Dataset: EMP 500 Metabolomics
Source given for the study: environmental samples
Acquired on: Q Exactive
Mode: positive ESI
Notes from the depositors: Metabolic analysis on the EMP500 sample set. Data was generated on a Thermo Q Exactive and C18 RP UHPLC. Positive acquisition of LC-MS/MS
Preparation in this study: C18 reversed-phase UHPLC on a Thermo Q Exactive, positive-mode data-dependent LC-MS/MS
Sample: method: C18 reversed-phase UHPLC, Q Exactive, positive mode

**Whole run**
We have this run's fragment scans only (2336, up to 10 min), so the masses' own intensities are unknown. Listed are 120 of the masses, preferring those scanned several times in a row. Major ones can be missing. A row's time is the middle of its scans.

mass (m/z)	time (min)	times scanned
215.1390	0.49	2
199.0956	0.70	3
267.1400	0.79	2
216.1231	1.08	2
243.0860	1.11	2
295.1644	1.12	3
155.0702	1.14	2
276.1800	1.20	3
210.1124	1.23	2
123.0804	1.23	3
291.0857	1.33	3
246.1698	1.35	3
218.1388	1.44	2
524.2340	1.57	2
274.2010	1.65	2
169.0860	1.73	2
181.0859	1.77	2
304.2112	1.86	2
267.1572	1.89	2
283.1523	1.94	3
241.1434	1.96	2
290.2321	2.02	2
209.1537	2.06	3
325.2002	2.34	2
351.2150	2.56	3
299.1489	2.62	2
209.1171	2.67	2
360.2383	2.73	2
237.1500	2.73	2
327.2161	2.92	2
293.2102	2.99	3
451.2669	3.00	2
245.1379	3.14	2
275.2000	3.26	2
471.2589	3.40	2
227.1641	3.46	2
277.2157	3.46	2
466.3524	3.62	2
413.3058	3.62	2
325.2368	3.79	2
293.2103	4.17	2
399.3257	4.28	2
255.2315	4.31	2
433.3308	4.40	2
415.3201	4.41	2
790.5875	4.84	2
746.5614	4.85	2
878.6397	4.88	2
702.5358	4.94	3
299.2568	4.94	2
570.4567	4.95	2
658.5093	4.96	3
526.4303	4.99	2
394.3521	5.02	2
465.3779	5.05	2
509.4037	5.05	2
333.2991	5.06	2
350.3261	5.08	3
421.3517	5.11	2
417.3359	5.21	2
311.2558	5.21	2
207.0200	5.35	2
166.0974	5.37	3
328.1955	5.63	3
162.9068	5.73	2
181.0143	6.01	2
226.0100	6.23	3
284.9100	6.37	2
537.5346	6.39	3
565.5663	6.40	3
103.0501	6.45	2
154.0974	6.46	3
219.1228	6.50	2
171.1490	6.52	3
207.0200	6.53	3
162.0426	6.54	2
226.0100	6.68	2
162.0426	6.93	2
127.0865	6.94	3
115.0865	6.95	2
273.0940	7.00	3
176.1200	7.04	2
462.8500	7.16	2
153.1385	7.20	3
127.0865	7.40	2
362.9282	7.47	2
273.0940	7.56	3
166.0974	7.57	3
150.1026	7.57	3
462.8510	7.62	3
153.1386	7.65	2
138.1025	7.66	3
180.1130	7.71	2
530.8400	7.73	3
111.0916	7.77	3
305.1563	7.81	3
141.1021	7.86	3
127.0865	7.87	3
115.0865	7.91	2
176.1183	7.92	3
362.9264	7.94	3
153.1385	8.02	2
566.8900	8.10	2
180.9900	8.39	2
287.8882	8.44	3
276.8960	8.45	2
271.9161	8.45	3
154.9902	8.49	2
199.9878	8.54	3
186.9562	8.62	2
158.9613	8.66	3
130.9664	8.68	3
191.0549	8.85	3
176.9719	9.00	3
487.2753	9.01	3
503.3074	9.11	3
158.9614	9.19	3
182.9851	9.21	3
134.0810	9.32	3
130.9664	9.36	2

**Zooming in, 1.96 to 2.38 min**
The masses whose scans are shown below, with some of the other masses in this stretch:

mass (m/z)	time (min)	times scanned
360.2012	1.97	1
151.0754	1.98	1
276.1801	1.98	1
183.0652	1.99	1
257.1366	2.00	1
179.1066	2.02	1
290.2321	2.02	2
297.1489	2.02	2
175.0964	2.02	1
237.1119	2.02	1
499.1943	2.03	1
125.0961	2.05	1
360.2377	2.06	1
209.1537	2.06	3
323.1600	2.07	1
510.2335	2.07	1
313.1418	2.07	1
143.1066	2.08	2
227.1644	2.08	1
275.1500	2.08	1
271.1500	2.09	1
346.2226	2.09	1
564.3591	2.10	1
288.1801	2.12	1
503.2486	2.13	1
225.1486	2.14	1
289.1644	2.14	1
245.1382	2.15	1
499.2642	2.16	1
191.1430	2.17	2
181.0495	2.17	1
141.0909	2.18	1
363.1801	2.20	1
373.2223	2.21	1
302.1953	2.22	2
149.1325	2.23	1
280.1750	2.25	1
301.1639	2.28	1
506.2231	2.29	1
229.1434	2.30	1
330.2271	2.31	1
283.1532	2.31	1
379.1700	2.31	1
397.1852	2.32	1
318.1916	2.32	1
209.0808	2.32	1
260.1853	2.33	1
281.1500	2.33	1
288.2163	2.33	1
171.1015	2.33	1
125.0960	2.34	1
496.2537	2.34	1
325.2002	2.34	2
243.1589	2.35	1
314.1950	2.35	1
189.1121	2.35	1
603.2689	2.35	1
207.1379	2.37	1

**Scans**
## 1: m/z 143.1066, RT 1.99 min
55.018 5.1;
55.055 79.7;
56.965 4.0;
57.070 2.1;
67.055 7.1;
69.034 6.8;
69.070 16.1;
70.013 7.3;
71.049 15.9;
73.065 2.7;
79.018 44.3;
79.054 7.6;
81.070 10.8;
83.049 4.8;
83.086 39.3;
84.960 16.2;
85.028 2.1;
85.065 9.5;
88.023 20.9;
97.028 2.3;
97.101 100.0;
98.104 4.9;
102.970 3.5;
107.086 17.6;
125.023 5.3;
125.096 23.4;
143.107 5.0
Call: Likely formula C8H14O2 ([M+H]+, ion C8H15O2+). (p = 0.83).
Annotated peaks: 55.018 C3H3O+ (loss of C5H12O); 55.055 C4H7+ (loss of C4H8O2); 67.055 C5H7+ (loss of C3H8O2); 69.034 C4H5O+ (loss of C4H10O); 69.070 C5H9+ (loss of C3H6O2); 71.049 C4H7O+ (loss of C4H8O); 79.054 C6H7+; 81.070 C6H9+ (loss of C2H6O2); 83.049 C5H7O+ (loss of C3H8O); 83.086 C6H11+ (loss of C2H4O2); 85.065 C5H9O+ (loss of C3H6O); 97.101 C7H13+ (loss of CH2O2); 107.086 C8H11+ (loss of 2 H2O); 125.096 C8H13O+ (loss of H2O); 143.107 C8H15O2+ (precursor)

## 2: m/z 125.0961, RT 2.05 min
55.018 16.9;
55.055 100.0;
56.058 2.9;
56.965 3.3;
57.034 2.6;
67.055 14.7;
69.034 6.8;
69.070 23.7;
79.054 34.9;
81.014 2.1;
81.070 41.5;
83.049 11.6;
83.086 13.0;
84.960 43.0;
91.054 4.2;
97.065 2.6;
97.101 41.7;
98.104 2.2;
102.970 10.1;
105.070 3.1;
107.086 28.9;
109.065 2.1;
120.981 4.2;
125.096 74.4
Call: Comes out with scan 1, and the two masses fit one molecule, C8H14O2, as [M+H]+ there and [M+H-H2O]+ here. So this ion is probably C8H13O+.
Annotated peaks: 55.018 C3H3O+ (loss of C5H10); 55.055 C4H7+ (loss of C4H6O); 67.055 C5H7+ (loss of C3H6O); 69.034 C4H5O+ (loss of C4H8); 69.070 C5H9+ (loss of C3H4O); 79.054 C6H7+ (loss of C2H6O); 81.070 C6H9+ (loss of C2H4O); 83.049 C5H7O+ (loss of C3H6); 83.086 C6H11+ (loss of C2H2O); 91.054 C7H7+; 97.101 C7H13+ (loss of CO); 107.086 C8H11+ (loss of H2O); 125.096 C8H13O+ (precursor)

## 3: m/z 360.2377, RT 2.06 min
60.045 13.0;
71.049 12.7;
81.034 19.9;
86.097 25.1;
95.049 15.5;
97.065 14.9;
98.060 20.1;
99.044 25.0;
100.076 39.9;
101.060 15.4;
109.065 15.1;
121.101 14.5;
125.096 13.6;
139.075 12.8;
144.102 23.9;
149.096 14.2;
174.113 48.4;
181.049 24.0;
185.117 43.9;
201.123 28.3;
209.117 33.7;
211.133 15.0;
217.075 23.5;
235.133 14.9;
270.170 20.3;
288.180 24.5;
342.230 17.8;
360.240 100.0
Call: Best ion formula, uncertain: C18H34NO6+. (p = 0.72).
Annotated peaks: 60.045 C2H6NO+; 71.049 C4H7O+; 81.034 C5H5O+; 86.097 C5H12N+; 95.049 C6H7O+; 97.065 C6H9O+; 98.060 C5H8NO+; 99.044 C5H7O2+; 100.076 C5H10NO+; 101.060 C5H9O2+; 109.065 C7H9O+; 121.101 C9H13+; 125.096 C8H13O+; 139.075 C8H11O2+; 144.102 C7H14NO2+; 149.096 C10H13O+; 174.113 C8H16NO3+; 181.049 C9H9O4+; 185.117 C10H17O3+; 211.133 C12H19O3+; 270.170 C14H24NO4+ (loss of C4H10O2); 288.180 C14H26NO5+ (loss of C4H8O); 360.240 C18H34NO6+ (precursor)

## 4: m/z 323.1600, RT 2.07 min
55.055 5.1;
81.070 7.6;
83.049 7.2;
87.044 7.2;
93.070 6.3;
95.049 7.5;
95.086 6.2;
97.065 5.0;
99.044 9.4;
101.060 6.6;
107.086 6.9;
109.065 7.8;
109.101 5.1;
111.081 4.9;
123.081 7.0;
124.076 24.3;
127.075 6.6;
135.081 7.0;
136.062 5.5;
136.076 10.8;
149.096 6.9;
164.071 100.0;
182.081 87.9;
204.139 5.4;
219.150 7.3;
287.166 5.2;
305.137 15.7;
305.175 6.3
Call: Likely formula C16H22N2O5 ([M+H]+, ion C16H23N2O5+). (p = 0.74).
Annotated peaks: 55.055 C4H7+; 81.070 C6H9+; 83.049 C5H7O+; 87.044 C4H7O2+; 93.070 C7H9+; 95.049 C6H7O+; 95.086 C7H11+; 97.065 C6H9O+; 99.044 C5H7O2+; 101.060 C5H9O2+; 107.086 C8H11+; 109.065 C7H9O+; 109.101 C8H13+; 111.081 C7H11O+; 123.081 C8H11O+; 124.076 C7H10NO+; 127.075 C7H11O2+; 135.081 C9H11O+; 136.076 C8H10NO+; 149.096 C10H13O+; 164.071 C9H10NO2+; 182.081 C9H12NO3+; 204.139 C13H18NO+; 219.150 C13H19N2O+
Possible structures for C16H22N2O5 [M+H]+ (probability): CC(C)CNC(=O)COC(=O)CN1C(=O)C2CC=CCC2C1=O 0.05; CCCCNC(=O)COC(=O)CN1C(=O)C2CC=CCC2C1=O 0.04; CC(C)(C)NC(=O)COC(=O)CN1C(=O)C2CC=CCC2C1=O 0.03; not listed 0.88

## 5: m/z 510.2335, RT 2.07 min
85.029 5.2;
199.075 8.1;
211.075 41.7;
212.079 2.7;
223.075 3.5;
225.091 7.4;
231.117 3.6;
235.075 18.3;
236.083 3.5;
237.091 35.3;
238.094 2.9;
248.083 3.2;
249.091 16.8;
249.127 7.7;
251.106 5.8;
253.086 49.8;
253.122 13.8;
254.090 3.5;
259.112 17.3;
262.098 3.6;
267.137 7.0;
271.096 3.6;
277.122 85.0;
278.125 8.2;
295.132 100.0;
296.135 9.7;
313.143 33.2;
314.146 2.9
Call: Likely formula C25H32O10 ([M+NH4]+, ion C25H36NO10+). (p = 1.00).
Annotated peaks: 85.029 C4H5O2+; 199.075 C13H11O2+; 211.075 C14H11O2+; 225.091 C15H13O2+; 235.075 C16H11O2+; 237.091 C16H13O2+; 249.091 C17H13O2+; 249.127 C18H17O+; 251.106 C17H15O2+; 253.086 C16H13O3+; 253.122 C17H17O2+; 259.112 C19H15O+; 267.137 C18H19O2+; 277.122 C19H17O2+; 313.143 C19H21O4+

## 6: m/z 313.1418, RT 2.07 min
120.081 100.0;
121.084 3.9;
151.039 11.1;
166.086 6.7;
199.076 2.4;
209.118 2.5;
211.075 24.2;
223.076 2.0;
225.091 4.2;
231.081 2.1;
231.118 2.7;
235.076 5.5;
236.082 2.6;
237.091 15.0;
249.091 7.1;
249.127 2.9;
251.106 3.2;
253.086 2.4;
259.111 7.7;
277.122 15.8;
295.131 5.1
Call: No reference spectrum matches. No formula scored well. Losses from the precursor: 2 H2O to 277.122. Low-mass fragments fit 120.081 C8H10N+.

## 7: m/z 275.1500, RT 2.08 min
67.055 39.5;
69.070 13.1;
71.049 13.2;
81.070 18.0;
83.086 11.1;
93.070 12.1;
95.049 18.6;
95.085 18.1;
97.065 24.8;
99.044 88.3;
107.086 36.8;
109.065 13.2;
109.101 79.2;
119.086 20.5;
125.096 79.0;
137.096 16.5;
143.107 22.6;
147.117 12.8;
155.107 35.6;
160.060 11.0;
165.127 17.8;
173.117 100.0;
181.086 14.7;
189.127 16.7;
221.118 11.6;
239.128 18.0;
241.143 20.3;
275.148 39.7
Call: Likely formula C13H22O6 ([M+H]+, ion C13H23O6+). (p = 0.75).
Annotated peaks: 67.055 C5H7+; 69.070 C5H9+; 71.049 C4H7O+; 81.070 C6H9+; 83.086 C6H11+; 93.070 C7H9+; 95.049 C6H7O+; 95.085 C7H11+; 97.065 C6H9O+; 99.044 C5H7O2+; 107.086 C8H11+; 109.065 C7H9O+; 109.101 C8H13+; 119.086 C9H11+; 125.096 C8H13O+; 137.096 C9H13O+; 143.107 C8H15O2+; 147.117 C11H15+; 155.107 C9H15O2+; 165.127 C11H17O+; 173.117 C9H17O3+; 181.086 C10H13O3+; 221.118 C13H17O3+ (loss of 3 H2O); 239.128 C13H19O4+ (loss of 2 H2O); 275.148 C13H23O6+ (precursor)

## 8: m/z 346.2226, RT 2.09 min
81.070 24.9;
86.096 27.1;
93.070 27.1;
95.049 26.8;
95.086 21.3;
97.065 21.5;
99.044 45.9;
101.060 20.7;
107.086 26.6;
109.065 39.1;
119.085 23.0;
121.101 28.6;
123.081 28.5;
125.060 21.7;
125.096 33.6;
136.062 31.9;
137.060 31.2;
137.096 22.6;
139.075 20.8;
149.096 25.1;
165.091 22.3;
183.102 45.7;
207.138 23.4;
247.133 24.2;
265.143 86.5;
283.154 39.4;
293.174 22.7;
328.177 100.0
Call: Ion formula C17H32NO6+; adduct and structure open. (p = 0.99).
Annotated peaks: 81.070 C6H9+; 93.070 C7H9+; 95.049 C6H7O+; 95.086 C7H11+; 97.065 C6H9O+; 99.044 C5H7O2+; 101.060 C5H9O2+; 107.086 C8H11+; 109.065 C7H9O+; 119.085 C9H11+; 121.101 C9H13+; 123.081 C8H11O+; 125.060 C7H9O2+; 125.096 C8H13O+; 137.060 C8H9O2+; 137.096 C9H13O+; 139.075 C8H11O2+; 149.096 C10H13O+; 165.091 C10H13O2+; 183.102 C10H15O3+; 247.133 C15H19O3+; 265.143 C15H21O4+; 283.154 C15H23O5+; 293.174 C17H25O4+ (loss of 2 H2O + NH3)

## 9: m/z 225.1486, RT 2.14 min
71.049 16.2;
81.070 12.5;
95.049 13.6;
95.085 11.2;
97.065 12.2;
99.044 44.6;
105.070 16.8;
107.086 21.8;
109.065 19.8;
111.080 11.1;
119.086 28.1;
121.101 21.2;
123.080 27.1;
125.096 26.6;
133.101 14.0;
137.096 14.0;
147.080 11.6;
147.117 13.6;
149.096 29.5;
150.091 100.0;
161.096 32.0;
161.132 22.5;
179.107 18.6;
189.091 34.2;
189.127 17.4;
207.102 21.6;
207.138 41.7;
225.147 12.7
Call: Likely formula C13H20O3 ([M+H]+, ion C13H21O3+). (p = 0.87).
Annotated peaks: 71.049 C4H7O+; 81.070 C6H9+; 95.049 C6H7O+; 95.085 C7H11+; 97.065 C6H9O+; 99.044 C5H7O2+; 105.070 C8H9+; 107.086 C8H11+; 109.065 C7H9O+; 111.080 C7H11O+; 119.086 C9H11+; 121.101 C9H13+; 123.080 C8H11O+; 125.096 C8H13O+; 133.101 C10H13+ (loss of C3H8O3); 137.096 C9H13O+ (loss of C4H8O2); 147.080 C10H11O+; 147.117 C11H15+ (loss of C2H6O3); 149.096 C10H13O+ (loss of C3H8O2); 161.096 C11H13O+; 161.132 C12H17+ (loss of CH2O2 + H2O); 179.107 C11H15O2+ (loss of C2H6O); 189.127 C13H17O+ (loss of 2 H2O); 207.138 C13H19O2+ (loss of H2O); 225.147 C13H21O3+ (precursor)

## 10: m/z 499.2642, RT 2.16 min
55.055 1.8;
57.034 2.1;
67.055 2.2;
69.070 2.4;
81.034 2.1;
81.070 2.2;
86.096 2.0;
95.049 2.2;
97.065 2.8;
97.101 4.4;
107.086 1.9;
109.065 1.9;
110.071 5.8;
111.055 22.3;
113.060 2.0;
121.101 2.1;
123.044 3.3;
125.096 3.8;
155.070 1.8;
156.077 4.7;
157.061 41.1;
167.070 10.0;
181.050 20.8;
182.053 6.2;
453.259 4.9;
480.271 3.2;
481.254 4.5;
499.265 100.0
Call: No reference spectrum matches. Formula candidates: C24H39N2O9+ 0.79. The first would be C24H38N2O9 as [M+H]+. If C24H39N2O9+: fragments: 481.254 C24H37N2O8+, 453.259 C23H37N2O7+, 181.050 C9H9O4+, 167.070 C9H11O3+, 157.061 C6H9N2O3+, 155.070 C8H11O3+, 125.096 C8H13O+, 123.044 C7H7O2+, 121.101 C9H13+, 111.055 C5H7N2O+, 109.065 C7H9O+, 107.086 C8H11+, 97.101 C7H13+, 97.065 C6H9O+, 95.049 C6H7O+, 86.096 C5H12N+, 81.070 C6H9+, 81.034 C5H5O+, 69.070 C5H9+, 67.055 C5H7+, 57.034 C3H5O+, 55.055 C4H7+. Losses from the precursor: H2O to 481.254, CH2O2 to 453.259.

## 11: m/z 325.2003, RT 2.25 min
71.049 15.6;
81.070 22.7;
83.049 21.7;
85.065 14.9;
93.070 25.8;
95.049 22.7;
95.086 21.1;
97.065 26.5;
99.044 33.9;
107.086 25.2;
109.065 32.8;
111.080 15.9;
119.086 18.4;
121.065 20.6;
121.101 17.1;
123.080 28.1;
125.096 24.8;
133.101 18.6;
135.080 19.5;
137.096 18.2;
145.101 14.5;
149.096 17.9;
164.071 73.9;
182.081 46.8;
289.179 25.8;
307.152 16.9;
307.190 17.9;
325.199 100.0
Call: Best ion formula, uncertain: C18H29O5+. (p = 0.61).
Annotated peaks: 71.049 C4H7O+; 81.070 C6H9+; 83.049 C5H7O+; 85.065 C5H9O+; 93.070 C7H9+; 95.049 C6H7O+; 95.086 C7H11+; 97.065 C6H9O+; 99.044 C5H7O2+; 107.086 C8H11+; 109.065 C7H9O+; 111.080 C7H11O+; 119.086 C9H11+; 121.065 C8H9O+; 121.101 C9H13+; 123.080 C8H11O+; 125.096 C8H13O+; 133.101 C10H13+; 135.080 C9H11O+; 137.096 C9H13O+; 145.101 C11H13+; 149.096 C10H13O+; 289.179 C18H25O3+ (loss of 2 H2O); 307.190 C18H27O4+ (loss of H2O); 325.199 C18H29O5+ (precursor)

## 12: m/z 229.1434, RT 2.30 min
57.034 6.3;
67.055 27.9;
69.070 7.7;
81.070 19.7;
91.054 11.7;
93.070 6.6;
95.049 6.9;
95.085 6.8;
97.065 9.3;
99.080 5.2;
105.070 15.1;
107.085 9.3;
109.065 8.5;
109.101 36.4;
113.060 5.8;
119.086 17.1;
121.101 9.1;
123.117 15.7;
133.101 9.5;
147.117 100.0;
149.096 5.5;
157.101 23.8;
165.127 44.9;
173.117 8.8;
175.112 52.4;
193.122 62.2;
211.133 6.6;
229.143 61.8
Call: [M+H]+ of C12H20O4. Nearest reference: FA 12:2;O2; the fit is partial. Compound class: fatty acid.
Annotated peaks: 57.034 C3H5O+; 67.055 C5H7+; 69.070 C5H9+; 81.070 C6H9+; 91.054 C7H7+; 93.070 C7H9+; 95.049 C6H7O+; 95.085 C7H11+; 97.065 C6H9O+; 99.080 C6H11O+; 105.070 C8H9+; 107.085 C8H11+; 109.065 C7H9O+; 109.101 C8H13+; 113.060 C6H9O2+; 119.086 C9H11+; 121.101 C9H13+; 123.117 C9H15+; 133.101 C10H13+; 147.117 C11H15+; 157.101 C12H13+; 165.127 C11H17O+ (loss of CH2O2 + H2O); 175.112 C12H15O+ (loss of 3 H2O); 193.122 C12H17O2+ (loss of 2 H2O); 229.143 C12H21O4+ (precursor)

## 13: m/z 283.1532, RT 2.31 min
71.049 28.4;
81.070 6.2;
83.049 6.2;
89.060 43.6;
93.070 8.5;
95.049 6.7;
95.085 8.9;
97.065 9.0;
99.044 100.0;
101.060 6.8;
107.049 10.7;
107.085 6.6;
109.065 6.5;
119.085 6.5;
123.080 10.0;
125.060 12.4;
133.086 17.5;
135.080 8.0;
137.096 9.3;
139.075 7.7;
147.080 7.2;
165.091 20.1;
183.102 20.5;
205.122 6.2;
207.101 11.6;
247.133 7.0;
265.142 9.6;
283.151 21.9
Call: Ion formula C15H23O5+; adduct and structure open. A better scan would help confirm this. (p = 0.92).
Annotated peaks: 71.049 C4H7O+; 81.070 C6H9+; 83.049 C5H7O+; 89.060 C4H9O2+; 93.070 C7H9+; 95.049 C6H7O+; 95.085 C7H11+; 97.065 C6H9O+; 99.044 C5H7O2+; 101.060 C5H9O2+; 107.049 C7H7O+; 107.085 C8H11+; 109.065 C7H9O+; 119.085 C9H11+; 123.080 C8H11O+; 125.060 C7H9O2+; 133.086 C6H13O3+; 135.080 C9H11O+; 137.096 C9H13O+; 139.075 C8H11O2+; 147.080 C10H11O+; 165.091 C10H13O2+; 183.102 C10H15O3+; 205.122 C13H17O2+ (loss of C2H6O3); 207.101 C12H15O3+ (loss of C3H8O2); 247.133 C15H19O3+ (loss of 2 H2O); 283.151 C15H23O5+ (precursor)

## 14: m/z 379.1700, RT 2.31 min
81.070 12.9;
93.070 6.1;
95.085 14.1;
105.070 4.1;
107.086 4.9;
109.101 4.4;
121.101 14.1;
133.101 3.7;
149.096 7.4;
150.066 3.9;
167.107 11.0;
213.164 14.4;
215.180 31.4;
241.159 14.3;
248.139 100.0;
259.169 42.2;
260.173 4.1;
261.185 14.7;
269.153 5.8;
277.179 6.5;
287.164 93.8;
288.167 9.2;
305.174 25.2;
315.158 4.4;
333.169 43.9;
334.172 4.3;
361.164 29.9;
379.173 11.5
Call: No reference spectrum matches. No formula scored well. Low-mass fragments fit 121.101 C9H13+, 95.085 C7H11+, 93.070 C7H9+, 81.070 C6H9+.

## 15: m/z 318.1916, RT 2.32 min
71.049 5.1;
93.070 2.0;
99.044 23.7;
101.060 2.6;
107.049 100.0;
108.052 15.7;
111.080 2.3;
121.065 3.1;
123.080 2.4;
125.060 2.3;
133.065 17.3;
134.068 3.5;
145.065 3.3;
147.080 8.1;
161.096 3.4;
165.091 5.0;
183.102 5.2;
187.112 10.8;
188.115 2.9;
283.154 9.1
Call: Likely formula C15H24O6 ([M+NH4]+, ion C15H28NO6+). A better scan would help confirm this. (p = 0.85).
Annotated peaks: 71.049 C4H7O+; 99.044 C5H7O2+; 107.049 C7H7O+; 133.065 C9H9O+; 147.080 C10H11O+; 165.091 C10H13O2+; 183.102 C10H15O3+; 187.112 C13H15O+; 283.154 C15H23O5+ (loss of H2O + NH3)

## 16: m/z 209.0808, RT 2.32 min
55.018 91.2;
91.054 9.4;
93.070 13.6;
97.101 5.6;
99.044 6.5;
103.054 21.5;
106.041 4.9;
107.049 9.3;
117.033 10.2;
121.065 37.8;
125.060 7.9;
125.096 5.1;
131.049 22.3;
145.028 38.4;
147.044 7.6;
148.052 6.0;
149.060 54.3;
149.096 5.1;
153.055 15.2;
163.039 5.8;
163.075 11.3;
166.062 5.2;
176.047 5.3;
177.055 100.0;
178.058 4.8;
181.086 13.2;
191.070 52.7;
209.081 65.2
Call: Neutral formula C11H12O4 ([M+H]+); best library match Sinapaldehyde, SMILES COc1cc(C=CC=O)cc(OC)c1O. Class: Benzenoids / Phenols.
Annotated peaks: 55.018 C3H3O+; 91.054 C7H7+ benzyl/tropylium; 93.070 C7H9+; 103.054 C8H7+; 107.049 C7H7O+; 117.033 C8H5O+ (loss of C3H8O3); 121.065 C8H9O+ (loss of C3H4O3); 131.049 C9H7O+ (loss of C2H6O3); 145.028 C9H5O2+; 147.044 C9H7O2+ coumaroyl acylium; 149.060 C9H9O2+ (loss of C2H4O2); 153.055 C8H9O3+ (*c1cc(OC)c(O)c(OC)c1); 177.055 C10H9O3+ feruloyl acylium; 191.070 C11H11O3+ (loss of H2O); 209.081 C11H13O4+ (precursor)

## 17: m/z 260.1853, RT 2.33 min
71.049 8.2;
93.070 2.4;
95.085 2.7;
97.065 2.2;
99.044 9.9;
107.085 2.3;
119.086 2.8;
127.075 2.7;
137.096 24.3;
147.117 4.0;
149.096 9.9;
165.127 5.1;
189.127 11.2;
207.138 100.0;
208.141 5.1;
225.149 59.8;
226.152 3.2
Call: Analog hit: a known compound | CC(C)(O)C1CC=C(CCO)C(O)C1 | [M+NH4]+ | delta +42.0106 | +C2H2O. Likely C13H22O4, observed as [M+NH4]+. The link is tentative.
Annotated peaks: 93.070 C7H9+; 95.085 C7H11+; 97.065 C6H9O+; 107.085 C8H11+; 119.086 C9H11+; 137.096 C9H13O+; 147.117 C11H15+; 149.096 C10H13O+; 165.127 C11H17O+; 189.127 C13H17O+; 207.138 C13H19O2+ (loss of 2 H2O + NH3); 225.149 C13H21O3+ (loss of H2O + NH3)

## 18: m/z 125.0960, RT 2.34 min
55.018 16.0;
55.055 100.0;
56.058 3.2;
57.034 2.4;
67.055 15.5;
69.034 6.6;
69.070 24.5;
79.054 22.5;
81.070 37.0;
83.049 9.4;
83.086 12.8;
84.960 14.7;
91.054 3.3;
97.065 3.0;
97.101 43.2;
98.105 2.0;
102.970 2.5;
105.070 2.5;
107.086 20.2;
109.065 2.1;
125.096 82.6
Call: Ion formula C8H13O+; adduct and structure open. (p = 1.00).
Annotated peaks: 55.018 C3H3O+ (loss of C5H10); 55.055 C4H7+ (loss of C4H6O); 67.055 C5H7+ (loss of C3H6O); 69.034 C4H5O+ (loss of C4H8); 69.070 C5H9+ (loss of C3H4O); 79.054 C6H7+ (loss of C2H6O); 81.070 C6H9+ (loss of C2H4O); 83.049 C5H7O+ (loss of C3H6); 83.086 C6H11+ (loss of C2H2O); 97.101 C7H13+ (loss of CO); 107.086 C8H11+ (loss of H2O); 125.096 C8H13O+ (precursor)

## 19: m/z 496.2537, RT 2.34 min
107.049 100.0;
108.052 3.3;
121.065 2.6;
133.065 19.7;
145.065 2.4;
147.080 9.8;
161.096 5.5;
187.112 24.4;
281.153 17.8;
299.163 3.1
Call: [M+NH4]+ of C25H34O9; a weak lead is OCC1OC(OC(CCc2ccc(O)cc2)CC(O)CCc2ccc(O)cc2)C(O)C(O)C1O or something close to it. (p = 0.52).
Annotated peaks: 107.049 C7H7O+; 133.065 C9H9O+; 147.080 C10H11O+; 161.096 C11H13O+; 187.112 C13H15O+

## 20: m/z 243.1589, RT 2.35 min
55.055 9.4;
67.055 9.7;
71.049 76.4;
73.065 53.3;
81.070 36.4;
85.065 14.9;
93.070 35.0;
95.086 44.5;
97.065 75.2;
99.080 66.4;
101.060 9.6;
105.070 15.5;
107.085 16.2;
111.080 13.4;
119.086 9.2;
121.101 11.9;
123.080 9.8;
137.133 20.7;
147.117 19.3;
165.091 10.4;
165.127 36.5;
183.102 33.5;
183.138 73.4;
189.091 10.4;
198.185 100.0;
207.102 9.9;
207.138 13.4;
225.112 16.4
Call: Likely formula C13H22O4 ([M+H]+, ion C13H23O4+). (p = 0.89).
Annotated peaks: 55.055 C4H7+; 67.055 C5H7+; 71.049 C4H7O+; 73.065 C4H9O+; 81.070 C6H9+; 85.065 C5H9O+; 93.070 C7H9+; 95.086 C7H11+; 97.065 C6H9O+; 99.080 C6H11O+; 101.060 C5H9O2+; 105.070 C8H9+; 107.085 C8H11+; 111.080 C7H11O+; 119.086 C9H11+; 121.101 C9H13+; 123.080 C8H11O+; 137.133 C10H17+; 147.117 C11H15+; 165.091 C10H13O2+; 165.127 C11H17O+ (loss of C2H6O3); 183.102 C10H15O3+ (loss of C3H8O); 183.138 C11H19O2+ (loss of C2H4O2); 207.138 C13H19O2+ (loss of 2 H2O)

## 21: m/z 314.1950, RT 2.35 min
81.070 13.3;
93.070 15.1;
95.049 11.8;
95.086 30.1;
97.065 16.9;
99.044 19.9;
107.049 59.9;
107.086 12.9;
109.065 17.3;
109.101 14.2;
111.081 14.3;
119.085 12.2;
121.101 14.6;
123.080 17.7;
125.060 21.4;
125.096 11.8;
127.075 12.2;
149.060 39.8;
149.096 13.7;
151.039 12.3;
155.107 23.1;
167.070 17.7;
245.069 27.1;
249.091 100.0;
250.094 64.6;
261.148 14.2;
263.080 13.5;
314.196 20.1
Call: Best ion formula, uncertain: C16H28NO5+. A better scan would help confirm this. (p = 0.74).
Annotated peaks: 81.070 C6H9+; 93.070 C7H9+; 95.049 C6H7O+; 95.086 C7H11+; 97.065 C6H9O+; 99.044 C5H7O2+; 107.049 C7H7O+; 107.086 C8H11+; 109.065 C7H9O+; 109.101 C8H13+; 111.081 C7H11O+; 119.085 C9H11+; 121.101 C9H13+; 123.080 C8H11O+; 125.060 C7H9O2+; 125.096 C8H13O+; 127.075 C7H11O2+; 149.060 C9H9O2+; 149.096 C10H13O+; 151.039 C8H7O3+; 155.107 C9H15O2+; 167.070 C9H11O3+; 261.148 C16H21O3+ (loss of 2 H2O + NH3); 314.196 C16H28NO5+ (precursor)

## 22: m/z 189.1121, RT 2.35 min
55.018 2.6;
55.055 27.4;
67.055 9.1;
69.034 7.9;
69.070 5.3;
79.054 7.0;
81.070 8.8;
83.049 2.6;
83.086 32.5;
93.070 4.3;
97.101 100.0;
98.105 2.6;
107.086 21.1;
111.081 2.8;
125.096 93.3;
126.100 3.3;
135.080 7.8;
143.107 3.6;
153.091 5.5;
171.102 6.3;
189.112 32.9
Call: Putatively Azelaic acid (C9H16O4, [M+H]+): O=C(O)CCCCCCCC(=O)O. (Fatty Acyls).
Annotated peaks: 55.018 C3H3O+; 55.055 C4H7+; 67.055 C5H7+; 69.034 C4H5O+; 69.070 C5H9+; 79.054 C6H7+; 81.070 C6H9+; 83.049 C5H7O+; 83.086 C6H11+; 93.070 C7H9+; 97.101 C7H13+ (loss of C2H4O4); 107.086 C8H11+; 111.081 C7H11O+ (loss of C2H6O3); 125.096 C8H13O+ (loss of CH2O2 + H2O); 135.080 C9H11O+ (loss of 3 H2O); 143.107 C8H15O2+ (loss of CH2O2); 153.091 C9H13O2+ (loss of 2 H2O); 171.102 C9H15O3+ (loss of H2O); 189.112 C9H17O4+ (precursor)

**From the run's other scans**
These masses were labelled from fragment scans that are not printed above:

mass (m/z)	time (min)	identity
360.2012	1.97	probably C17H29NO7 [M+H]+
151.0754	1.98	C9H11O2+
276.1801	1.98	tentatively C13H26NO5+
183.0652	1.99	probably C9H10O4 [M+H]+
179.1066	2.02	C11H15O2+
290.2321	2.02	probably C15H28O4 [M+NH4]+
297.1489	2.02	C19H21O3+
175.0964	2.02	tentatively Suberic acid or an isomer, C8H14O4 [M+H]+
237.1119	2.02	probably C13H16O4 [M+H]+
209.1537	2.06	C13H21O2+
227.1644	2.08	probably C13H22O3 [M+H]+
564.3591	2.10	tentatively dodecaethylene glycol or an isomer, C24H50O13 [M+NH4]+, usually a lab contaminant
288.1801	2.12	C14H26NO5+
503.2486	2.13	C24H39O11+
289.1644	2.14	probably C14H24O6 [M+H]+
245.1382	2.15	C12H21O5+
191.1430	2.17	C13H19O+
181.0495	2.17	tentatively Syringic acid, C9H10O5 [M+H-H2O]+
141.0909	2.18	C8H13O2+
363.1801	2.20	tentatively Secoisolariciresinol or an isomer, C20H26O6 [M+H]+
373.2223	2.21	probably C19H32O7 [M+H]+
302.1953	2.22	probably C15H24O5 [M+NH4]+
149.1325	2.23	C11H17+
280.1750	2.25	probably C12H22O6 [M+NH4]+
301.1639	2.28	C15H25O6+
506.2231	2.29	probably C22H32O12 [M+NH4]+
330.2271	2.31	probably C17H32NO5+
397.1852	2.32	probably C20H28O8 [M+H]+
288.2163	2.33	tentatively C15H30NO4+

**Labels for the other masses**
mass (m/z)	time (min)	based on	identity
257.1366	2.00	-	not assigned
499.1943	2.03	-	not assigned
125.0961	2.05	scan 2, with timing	probably [M+H-H2O]+ of the molecule that gives 143.1066 (C8H14O2)
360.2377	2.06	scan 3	tentatively C18H34NO6+
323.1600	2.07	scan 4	probably C16H22N2O5 [M+H]+
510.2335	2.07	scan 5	probably C25H32O10 [M+NH4]+
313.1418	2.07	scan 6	not assigned
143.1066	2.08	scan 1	probably C8H14O2 [M+H]+
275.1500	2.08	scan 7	probably C13H22O6 [M+H]+
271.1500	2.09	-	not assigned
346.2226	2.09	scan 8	C17H32NO6+
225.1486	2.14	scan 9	probably C13H20O3 [M+H]+
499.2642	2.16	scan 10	not assigned
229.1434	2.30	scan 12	tentatively FA 12:2;O2 or an isomer, C12H20O4 [M+H]+
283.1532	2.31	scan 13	probably C15H23O5+
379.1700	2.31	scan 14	not assigned
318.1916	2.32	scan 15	probably C15H24O6 [M+NH4]+
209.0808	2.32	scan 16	putatively Sinapaldehyde, C11H12O4 [M+H]+
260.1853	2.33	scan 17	probably C13H22O4 [M+NH4]+
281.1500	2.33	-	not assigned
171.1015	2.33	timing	probably [M+H-H2O]+ of the molecule that gives 189.1121 (putatively Azelaic acid)
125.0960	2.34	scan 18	C8H13O+
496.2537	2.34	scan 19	tentatively OCC1OC(OC(CCc2ccc(O)cc2)CC(O)CCc2ccc(O)cc2)C(O)C(O)C1O or an isomer, C25H34O9 [M+NH4]+
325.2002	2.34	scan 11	tentatively C18H29O5+
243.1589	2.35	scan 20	probably C13H22O4 [M+H]+
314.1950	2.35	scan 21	tentatively C16H28NO5+
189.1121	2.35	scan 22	putatively Azelaic acid, C9H16O4 [M+H]+
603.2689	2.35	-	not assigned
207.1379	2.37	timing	probably [M+H-2H2O]+ of the molecule that gives 243.1589 (C13H22O4)

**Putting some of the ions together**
- At 2.08 min, 2 masses probably come from one molecule, C8H14O2: 143.1066 [M+H]+ and 125.0961 [M+H-H2O]+.
- At 2.35 min, 2 masses probably come from one molecule, C13H22O4: 243.1589 [M+H]+ and 207.1379 [M+H-2H2O]+.
- At 2.35 min, 2 masses probably come from one molecule, putatively Azelaic acid (C9H16O4): 189.1121 [M+H]+ and 171.1015 [M+H-H2O]+.